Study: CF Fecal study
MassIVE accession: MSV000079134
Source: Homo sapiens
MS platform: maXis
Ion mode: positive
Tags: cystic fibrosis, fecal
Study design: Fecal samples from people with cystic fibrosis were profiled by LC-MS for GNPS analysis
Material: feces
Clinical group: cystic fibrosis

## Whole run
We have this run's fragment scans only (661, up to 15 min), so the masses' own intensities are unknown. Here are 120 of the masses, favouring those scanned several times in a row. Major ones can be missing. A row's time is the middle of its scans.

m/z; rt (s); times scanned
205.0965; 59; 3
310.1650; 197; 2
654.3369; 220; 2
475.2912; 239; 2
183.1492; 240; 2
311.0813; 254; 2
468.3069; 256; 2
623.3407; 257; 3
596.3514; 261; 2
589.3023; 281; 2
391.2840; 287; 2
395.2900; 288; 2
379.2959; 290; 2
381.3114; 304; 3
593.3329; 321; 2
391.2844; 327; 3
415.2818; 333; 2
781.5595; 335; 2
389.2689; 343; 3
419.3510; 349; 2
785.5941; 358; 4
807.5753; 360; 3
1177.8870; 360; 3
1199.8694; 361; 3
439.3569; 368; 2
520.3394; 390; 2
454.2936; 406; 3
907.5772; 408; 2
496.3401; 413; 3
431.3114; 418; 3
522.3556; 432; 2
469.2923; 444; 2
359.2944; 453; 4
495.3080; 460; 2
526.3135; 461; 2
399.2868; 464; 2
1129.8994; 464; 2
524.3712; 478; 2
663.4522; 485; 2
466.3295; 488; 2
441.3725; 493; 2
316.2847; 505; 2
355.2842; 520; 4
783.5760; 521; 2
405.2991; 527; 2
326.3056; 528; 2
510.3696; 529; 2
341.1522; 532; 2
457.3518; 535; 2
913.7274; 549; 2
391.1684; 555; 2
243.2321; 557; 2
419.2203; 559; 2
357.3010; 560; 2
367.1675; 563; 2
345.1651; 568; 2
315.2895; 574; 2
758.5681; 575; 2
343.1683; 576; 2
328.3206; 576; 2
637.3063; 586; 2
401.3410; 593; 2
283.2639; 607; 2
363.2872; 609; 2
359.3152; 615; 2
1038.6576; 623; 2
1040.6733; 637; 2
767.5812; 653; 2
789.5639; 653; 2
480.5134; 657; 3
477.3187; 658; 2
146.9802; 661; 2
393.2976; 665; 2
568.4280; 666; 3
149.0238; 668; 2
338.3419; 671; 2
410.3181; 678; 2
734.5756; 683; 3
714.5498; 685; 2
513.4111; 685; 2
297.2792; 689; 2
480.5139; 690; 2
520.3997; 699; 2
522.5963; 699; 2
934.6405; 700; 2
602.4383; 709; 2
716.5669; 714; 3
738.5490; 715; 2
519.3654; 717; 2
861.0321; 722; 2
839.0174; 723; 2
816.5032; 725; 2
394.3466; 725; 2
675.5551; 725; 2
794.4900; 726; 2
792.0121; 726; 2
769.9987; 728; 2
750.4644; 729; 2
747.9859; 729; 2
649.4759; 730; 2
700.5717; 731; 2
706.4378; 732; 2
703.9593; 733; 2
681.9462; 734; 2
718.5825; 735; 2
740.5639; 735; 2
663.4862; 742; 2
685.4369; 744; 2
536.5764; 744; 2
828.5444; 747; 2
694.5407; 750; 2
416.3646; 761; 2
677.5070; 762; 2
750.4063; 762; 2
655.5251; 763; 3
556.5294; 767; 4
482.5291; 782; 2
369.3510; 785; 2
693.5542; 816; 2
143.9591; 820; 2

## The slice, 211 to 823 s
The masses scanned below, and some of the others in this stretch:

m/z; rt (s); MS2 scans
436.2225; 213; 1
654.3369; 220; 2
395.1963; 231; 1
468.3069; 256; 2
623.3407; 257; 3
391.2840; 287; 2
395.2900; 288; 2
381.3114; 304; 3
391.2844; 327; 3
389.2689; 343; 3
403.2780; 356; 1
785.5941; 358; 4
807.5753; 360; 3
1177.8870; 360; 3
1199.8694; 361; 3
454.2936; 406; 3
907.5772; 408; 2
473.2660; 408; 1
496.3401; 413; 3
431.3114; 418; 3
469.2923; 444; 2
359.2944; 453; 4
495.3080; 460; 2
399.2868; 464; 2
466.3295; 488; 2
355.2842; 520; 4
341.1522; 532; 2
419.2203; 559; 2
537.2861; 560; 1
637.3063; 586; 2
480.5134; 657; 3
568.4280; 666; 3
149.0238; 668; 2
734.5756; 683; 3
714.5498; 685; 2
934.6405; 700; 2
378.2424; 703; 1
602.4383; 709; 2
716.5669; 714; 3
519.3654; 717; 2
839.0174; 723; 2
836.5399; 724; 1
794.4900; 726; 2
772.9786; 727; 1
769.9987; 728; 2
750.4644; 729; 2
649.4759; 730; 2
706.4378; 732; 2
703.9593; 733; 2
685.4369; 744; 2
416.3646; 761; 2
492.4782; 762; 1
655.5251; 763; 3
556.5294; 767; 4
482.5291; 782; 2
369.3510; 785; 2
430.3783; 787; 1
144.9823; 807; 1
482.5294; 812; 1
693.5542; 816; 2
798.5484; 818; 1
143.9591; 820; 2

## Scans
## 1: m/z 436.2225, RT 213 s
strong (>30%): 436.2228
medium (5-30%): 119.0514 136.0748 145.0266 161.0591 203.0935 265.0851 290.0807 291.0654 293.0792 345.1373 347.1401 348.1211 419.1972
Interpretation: Best ion formula, uncertain: C25H30N3O4+.
Peak assignments: 436.2228 C25H30N3O4+ precursor | 419.1972 C25H27N2O4+ loss of NH3 | 348.1211 C21H18NO4+ loss of C4H12N2 | 347.1401 C21H19N2O3+ loss of C4H11NO | 345.1373 C22H19NO3+• | 291.0654 C18H11O4+ | 290.0807 C18H12NO3+ | 265.0851 C17H13O3+ | 203.0935 C12H13NO2+• | 161.0591 C10H9O2+ | 136.0748 C8H10NO+

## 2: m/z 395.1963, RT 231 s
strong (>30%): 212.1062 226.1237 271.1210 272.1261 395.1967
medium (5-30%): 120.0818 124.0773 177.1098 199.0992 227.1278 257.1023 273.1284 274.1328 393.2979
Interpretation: C23H27N2O4+; most likely C23H26N2O4 as [M+H]+. No structure assigned. This scan alone may not settle the call.
Peak assignments: 395.1967 C23H27N2O4+ precursor | 271.1210 C16H17NO3+• | 212.1062 C14H14NO+

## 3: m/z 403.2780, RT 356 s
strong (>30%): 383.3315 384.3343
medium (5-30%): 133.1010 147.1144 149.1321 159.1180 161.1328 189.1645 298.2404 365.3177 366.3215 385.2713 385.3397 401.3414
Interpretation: By mass alone: 161.1328 C12H17+, 149.1321 C11H17+, 133.1010 C10H13+.

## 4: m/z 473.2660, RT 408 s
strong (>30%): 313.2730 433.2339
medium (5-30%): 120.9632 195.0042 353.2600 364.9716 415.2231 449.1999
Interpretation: Formula candidates: C24H42O7P+, score 0.34.

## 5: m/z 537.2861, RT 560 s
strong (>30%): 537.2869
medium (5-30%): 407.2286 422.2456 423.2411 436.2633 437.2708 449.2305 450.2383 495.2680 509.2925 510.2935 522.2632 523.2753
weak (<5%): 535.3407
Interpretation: Best ion formula, uncertain: C33H37N4O3+. Class: Tetrapyrroles and derivatives.
Peak assignments: 537.2869 C33H37N4O3+ precursor | 522.2632 C32H34N4O3+• | 509.2925 C32H37N4O2+ loss of CO | 450.2383 C29H30N4O+• | 449.2305 C29H29N4O+ loss of C4H8O2 | 436.2633 C31H34NO+ | 423.2411 C29H31N2O+
Candidates for C33H36N4O3 [M+H]+, with the chance of each: C=Cc1c(C)c2[nH]c1=CC1=NC(=Cc3[nH]c4c(c3C)C(=O)OC(=O)C4C3N=C(C=2)C(C)C3CCC)C(CC)=C1C, p=0.13 | C=Cc1c(C)c2cc3nc(c(C)c4nc(cc5[nH]c(cc1[nH]2)c(C)c5CC)C(C)=C4)C(CCC(=O)OC=O)C3C, p=0.10 | C=Cc1c2[nH]c(c1C)C=C1NC(=C3CC(=O)OC(=O)c4c3[nH]c(c4C)C=c3[nH]c(c(C)c3CC)=C2)C(CC)C1C, p=0.04 | not listed, p=0.73

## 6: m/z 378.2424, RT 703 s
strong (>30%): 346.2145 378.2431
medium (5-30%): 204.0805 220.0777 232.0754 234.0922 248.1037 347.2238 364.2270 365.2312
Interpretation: Best ion formula, uncertain: C25H32NO2+.
Peak assignments: 378.2431 C25H32NO2+ precursor | 364.2270 C24H30NO2+ loss of CH2 | 347.2238 C24H29NO+• | 346.2145 C24H28NO+ loss of CH4O | 234.0922 C16H12NO+ | 204.0805 C15H10N+

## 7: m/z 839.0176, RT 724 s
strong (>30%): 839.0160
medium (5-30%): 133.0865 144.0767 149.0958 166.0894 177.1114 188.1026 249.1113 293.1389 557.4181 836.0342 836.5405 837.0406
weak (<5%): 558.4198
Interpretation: By mass alone: 133.0865 C6H13O3+. Often a marker: 133.0865 (polyethylene glycol unit); isomers are possible.

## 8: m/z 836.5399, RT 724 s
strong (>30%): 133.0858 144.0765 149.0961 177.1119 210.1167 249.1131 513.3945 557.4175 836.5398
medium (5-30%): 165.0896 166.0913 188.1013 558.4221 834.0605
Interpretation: By mass alone: 149.0961 C10H13O+, 144.0765 C5H10N3O2+, 133.0858 C6H13O3+. Often a marker: 133.0858 (polyethylene glycol unit); isomers are possible.

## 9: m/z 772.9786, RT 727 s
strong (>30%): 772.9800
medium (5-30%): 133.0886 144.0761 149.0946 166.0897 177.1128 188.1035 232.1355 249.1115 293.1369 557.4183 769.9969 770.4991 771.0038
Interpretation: By mass alone: 144.0761 C5H10N3O2+.

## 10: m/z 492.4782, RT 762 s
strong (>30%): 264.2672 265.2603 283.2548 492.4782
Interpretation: A weak lead: Cer 32:1;O2, C32H63NO3, [M+H-H2O]+.

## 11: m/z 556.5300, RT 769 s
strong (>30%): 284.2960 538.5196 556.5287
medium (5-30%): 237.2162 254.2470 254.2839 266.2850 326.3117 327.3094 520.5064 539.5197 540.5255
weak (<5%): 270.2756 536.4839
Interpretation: Likely the lipid Cer 34:0;O3 (C34H69NO4, [M+H]+).
Peak assignments: 556.5287 C34H70NO4+ precursor | 538.5196 C34H68NO3+ loss of H2O | 520.5064 C34H66NO2+ loss of 2 H2O | 284.2960 C18H38NO+ | 266.2850 C18H36N+ | 254.2839 C17H36N+ | 254.2470 C16H32NO+

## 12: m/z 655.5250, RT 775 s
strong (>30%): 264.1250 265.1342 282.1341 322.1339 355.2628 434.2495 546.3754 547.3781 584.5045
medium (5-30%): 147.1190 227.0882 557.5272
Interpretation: Best ion formula, uncertain: C37H71N2O7+. This scan alone may not settle the call.

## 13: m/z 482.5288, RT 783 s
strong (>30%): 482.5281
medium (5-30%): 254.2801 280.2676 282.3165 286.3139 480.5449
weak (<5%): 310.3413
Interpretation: Best ion formula, uncertain: C32H68NO+. This scan alone may not settle the call.

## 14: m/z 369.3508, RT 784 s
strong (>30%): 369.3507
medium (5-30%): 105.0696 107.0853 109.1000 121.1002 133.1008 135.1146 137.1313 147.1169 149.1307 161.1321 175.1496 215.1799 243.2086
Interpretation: Composition C27H45+; not identified further. Class: Steroids and steroid derivatives. This scan alone may not settle the call.
Peak assignments: 369.3507 C27H45+ precursor | 215.1799 C16H23+ | 161.1321 C12H17+ | 147.1169 C11H15+ | 133.1008 C10H13+ | 121.1002 C9H13+ | 107.0853 C8H11+ | 105.0696 C8H9+

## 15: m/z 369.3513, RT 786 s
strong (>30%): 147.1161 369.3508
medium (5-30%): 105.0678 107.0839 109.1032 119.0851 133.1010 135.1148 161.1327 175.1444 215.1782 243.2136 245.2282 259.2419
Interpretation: Composition C27H45+; not identified further. This scan alone may not settle the call.
Peak assignments: 369.3508 C27H45+ precursor | 259.2419 C19H31+ | 215.1782 C16H23+ | 161.1327 C12H17+ | 147.1161 C11H15+ | 133.1010 C10H13+ | 119.0851 C9H11+

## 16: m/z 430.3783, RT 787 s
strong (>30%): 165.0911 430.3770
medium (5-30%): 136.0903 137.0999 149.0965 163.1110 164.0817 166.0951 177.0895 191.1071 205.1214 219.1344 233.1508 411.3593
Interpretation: Best ion formula, uncertain: C29H49O2+. What was isolated is the M+1 isotope of that ion.

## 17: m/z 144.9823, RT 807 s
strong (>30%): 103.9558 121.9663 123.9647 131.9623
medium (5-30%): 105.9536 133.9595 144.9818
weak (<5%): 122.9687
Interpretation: Reads as inorganic or metal-containing ion.

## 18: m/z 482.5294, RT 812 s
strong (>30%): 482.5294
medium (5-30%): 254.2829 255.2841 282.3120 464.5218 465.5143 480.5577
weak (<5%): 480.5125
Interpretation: Reads as inorganic or metal-containing ion. This scan alone may not settle the call.

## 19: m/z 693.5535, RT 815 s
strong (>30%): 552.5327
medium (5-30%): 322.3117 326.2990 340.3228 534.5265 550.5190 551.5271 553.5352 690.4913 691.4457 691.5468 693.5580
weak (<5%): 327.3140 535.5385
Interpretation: Likely the lipid PE-Cer 35:0;O3 (C37H77N2O7P, [M+H]+).
Peak assignments: 693.5580 C37H78N2O7P+ precursor | 552.5327 C35H70NO3+ | 550.5190 C35H68NO3+ | 534.5265 C35H68NO2+ | 322.3117 C21H40NO+

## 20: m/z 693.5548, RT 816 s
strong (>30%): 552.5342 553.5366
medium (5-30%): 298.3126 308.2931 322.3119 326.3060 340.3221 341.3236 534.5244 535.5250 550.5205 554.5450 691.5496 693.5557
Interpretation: Likely the lipid PE-Cer 35:0;O3 (C37H77N2O7P, [M+H]+).
Peak assignments: 552.5342 C35H70NO3+ | 550.5205 C35H68NO3+ | 534.5244 C35H68NO2+ | 340.3221 C21H42NO2+ | 326.3060 C20H40NO2+ | 308.2931 C20H38NO+

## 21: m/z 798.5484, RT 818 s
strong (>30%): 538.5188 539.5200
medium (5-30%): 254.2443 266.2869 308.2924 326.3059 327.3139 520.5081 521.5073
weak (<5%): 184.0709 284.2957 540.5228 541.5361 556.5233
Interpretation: A weak lead: PI-Cer 34:0;O3, C40H80NO12P, [M+H]+.
Peak assignments: 541.5361 C38H69O+ | 538.5188 C34H68NO3+ | 521.5073 C38H65+ | 520.5081 C34H66NO2+ | 326.3059 C20H40NO2+

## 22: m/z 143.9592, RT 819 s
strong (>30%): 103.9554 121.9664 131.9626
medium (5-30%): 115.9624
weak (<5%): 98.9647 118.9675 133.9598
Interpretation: Reads as inorganic or metal-containing ion.

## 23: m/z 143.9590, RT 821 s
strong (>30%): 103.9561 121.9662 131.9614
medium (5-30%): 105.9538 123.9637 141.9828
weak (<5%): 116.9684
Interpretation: Reads as inorganic or metal-containing ion.

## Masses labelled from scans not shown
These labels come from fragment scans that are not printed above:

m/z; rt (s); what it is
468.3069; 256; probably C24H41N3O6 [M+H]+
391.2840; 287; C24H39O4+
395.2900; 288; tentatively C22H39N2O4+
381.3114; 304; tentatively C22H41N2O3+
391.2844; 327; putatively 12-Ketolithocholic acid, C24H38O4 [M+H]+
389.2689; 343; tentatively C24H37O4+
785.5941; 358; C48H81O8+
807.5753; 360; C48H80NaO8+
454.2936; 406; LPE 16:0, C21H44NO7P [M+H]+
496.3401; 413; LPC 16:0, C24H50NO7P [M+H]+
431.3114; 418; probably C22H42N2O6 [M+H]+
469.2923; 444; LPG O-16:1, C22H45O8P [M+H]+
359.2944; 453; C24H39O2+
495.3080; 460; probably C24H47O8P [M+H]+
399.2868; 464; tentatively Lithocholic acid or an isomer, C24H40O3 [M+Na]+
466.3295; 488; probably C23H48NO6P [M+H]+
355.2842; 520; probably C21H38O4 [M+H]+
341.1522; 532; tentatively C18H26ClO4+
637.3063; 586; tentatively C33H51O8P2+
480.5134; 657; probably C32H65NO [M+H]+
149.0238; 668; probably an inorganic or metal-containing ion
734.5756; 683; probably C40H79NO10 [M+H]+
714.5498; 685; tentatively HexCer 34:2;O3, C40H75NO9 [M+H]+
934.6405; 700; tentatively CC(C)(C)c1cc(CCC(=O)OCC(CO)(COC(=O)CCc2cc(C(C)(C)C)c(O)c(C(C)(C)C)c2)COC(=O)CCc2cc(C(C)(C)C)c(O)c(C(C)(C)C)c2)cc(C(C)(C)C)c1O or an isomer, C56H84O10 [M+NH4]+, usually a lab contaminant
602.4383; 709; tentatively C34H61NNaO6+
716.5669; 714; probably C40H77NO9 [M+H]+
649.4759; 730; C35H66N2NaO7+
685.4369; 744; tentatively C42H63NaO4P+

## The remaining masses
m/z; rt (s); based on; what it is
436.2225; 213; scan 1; tentatively C25H30N3O4+
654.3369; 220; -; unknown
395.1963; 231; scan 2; probably C23H26N2O4 [M+H]+
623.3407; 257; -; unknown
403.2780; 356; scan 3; unknown
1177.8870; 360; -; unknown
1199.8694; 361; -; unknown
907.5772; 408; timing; probably [2M+H]+ of the molecule that gives 454.2936 (LPE 16:0)
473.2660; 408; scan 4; unknown
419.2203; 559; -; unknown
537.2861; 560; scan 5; tentatively C33H37N4O3+
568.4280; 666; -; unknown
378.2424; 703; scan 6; tentatively C25H32NO2+
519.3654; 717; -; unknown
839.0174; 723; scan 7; unknown
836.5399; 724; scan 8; unknown
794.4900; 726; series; likely an ethoxylated polymer, one of a series 44.026 Da apart in neutral mass
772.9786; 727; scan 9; unknown
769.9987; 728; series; likely an ethoxylated polymer, one of a series 44.026 Da apart in neutral mass
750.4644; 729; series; likely an ethoxylated polymer, one of a series 44.026 Da apart in neutral mass
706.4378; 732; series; likely an ethoxylated polymer, one of a series 44.026 Da apart in neutral mass
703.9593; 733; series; likely an ethoxylated polymer, one of a series 44.026 Da apart in neutral mass
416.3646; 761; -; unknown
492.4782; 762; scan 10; tentatively Cer 32:1;O2, C32H63NO3 [M+H-H2O]+
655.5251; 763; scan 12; tentatively C37H71N2O7+
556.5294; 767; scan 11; likely Cer 34:0;O3, C34H69NO4 [M+H]+
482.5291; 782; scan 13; tentatively C32H68NO+
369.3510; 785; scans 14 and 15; probably C27H45+
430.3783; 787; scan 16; perhaps an isotope peak of C29H49O2+
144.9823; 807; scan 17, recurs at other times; probably an inorganic or metal-containing ion (perhaps background, or a peak's tail)
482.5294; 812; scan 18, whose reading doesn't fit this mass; unknown
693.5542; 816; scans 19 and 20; likely PE-Cer 35:0;O3, C37H77N2O7P [M+H]+
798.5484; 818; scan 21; tentatively PI-Cer 34:0;O3, C40H80NO12P [M+H]+
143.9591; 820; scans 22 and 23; probably an inorganic or metal-containing ion

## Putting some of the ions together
- At 406 s, 2 masses probably come from one molecule, LPE 16:0 (C21H44NO7P): 454.2936 [M+H]+ and 907.5772 [2M+H]+.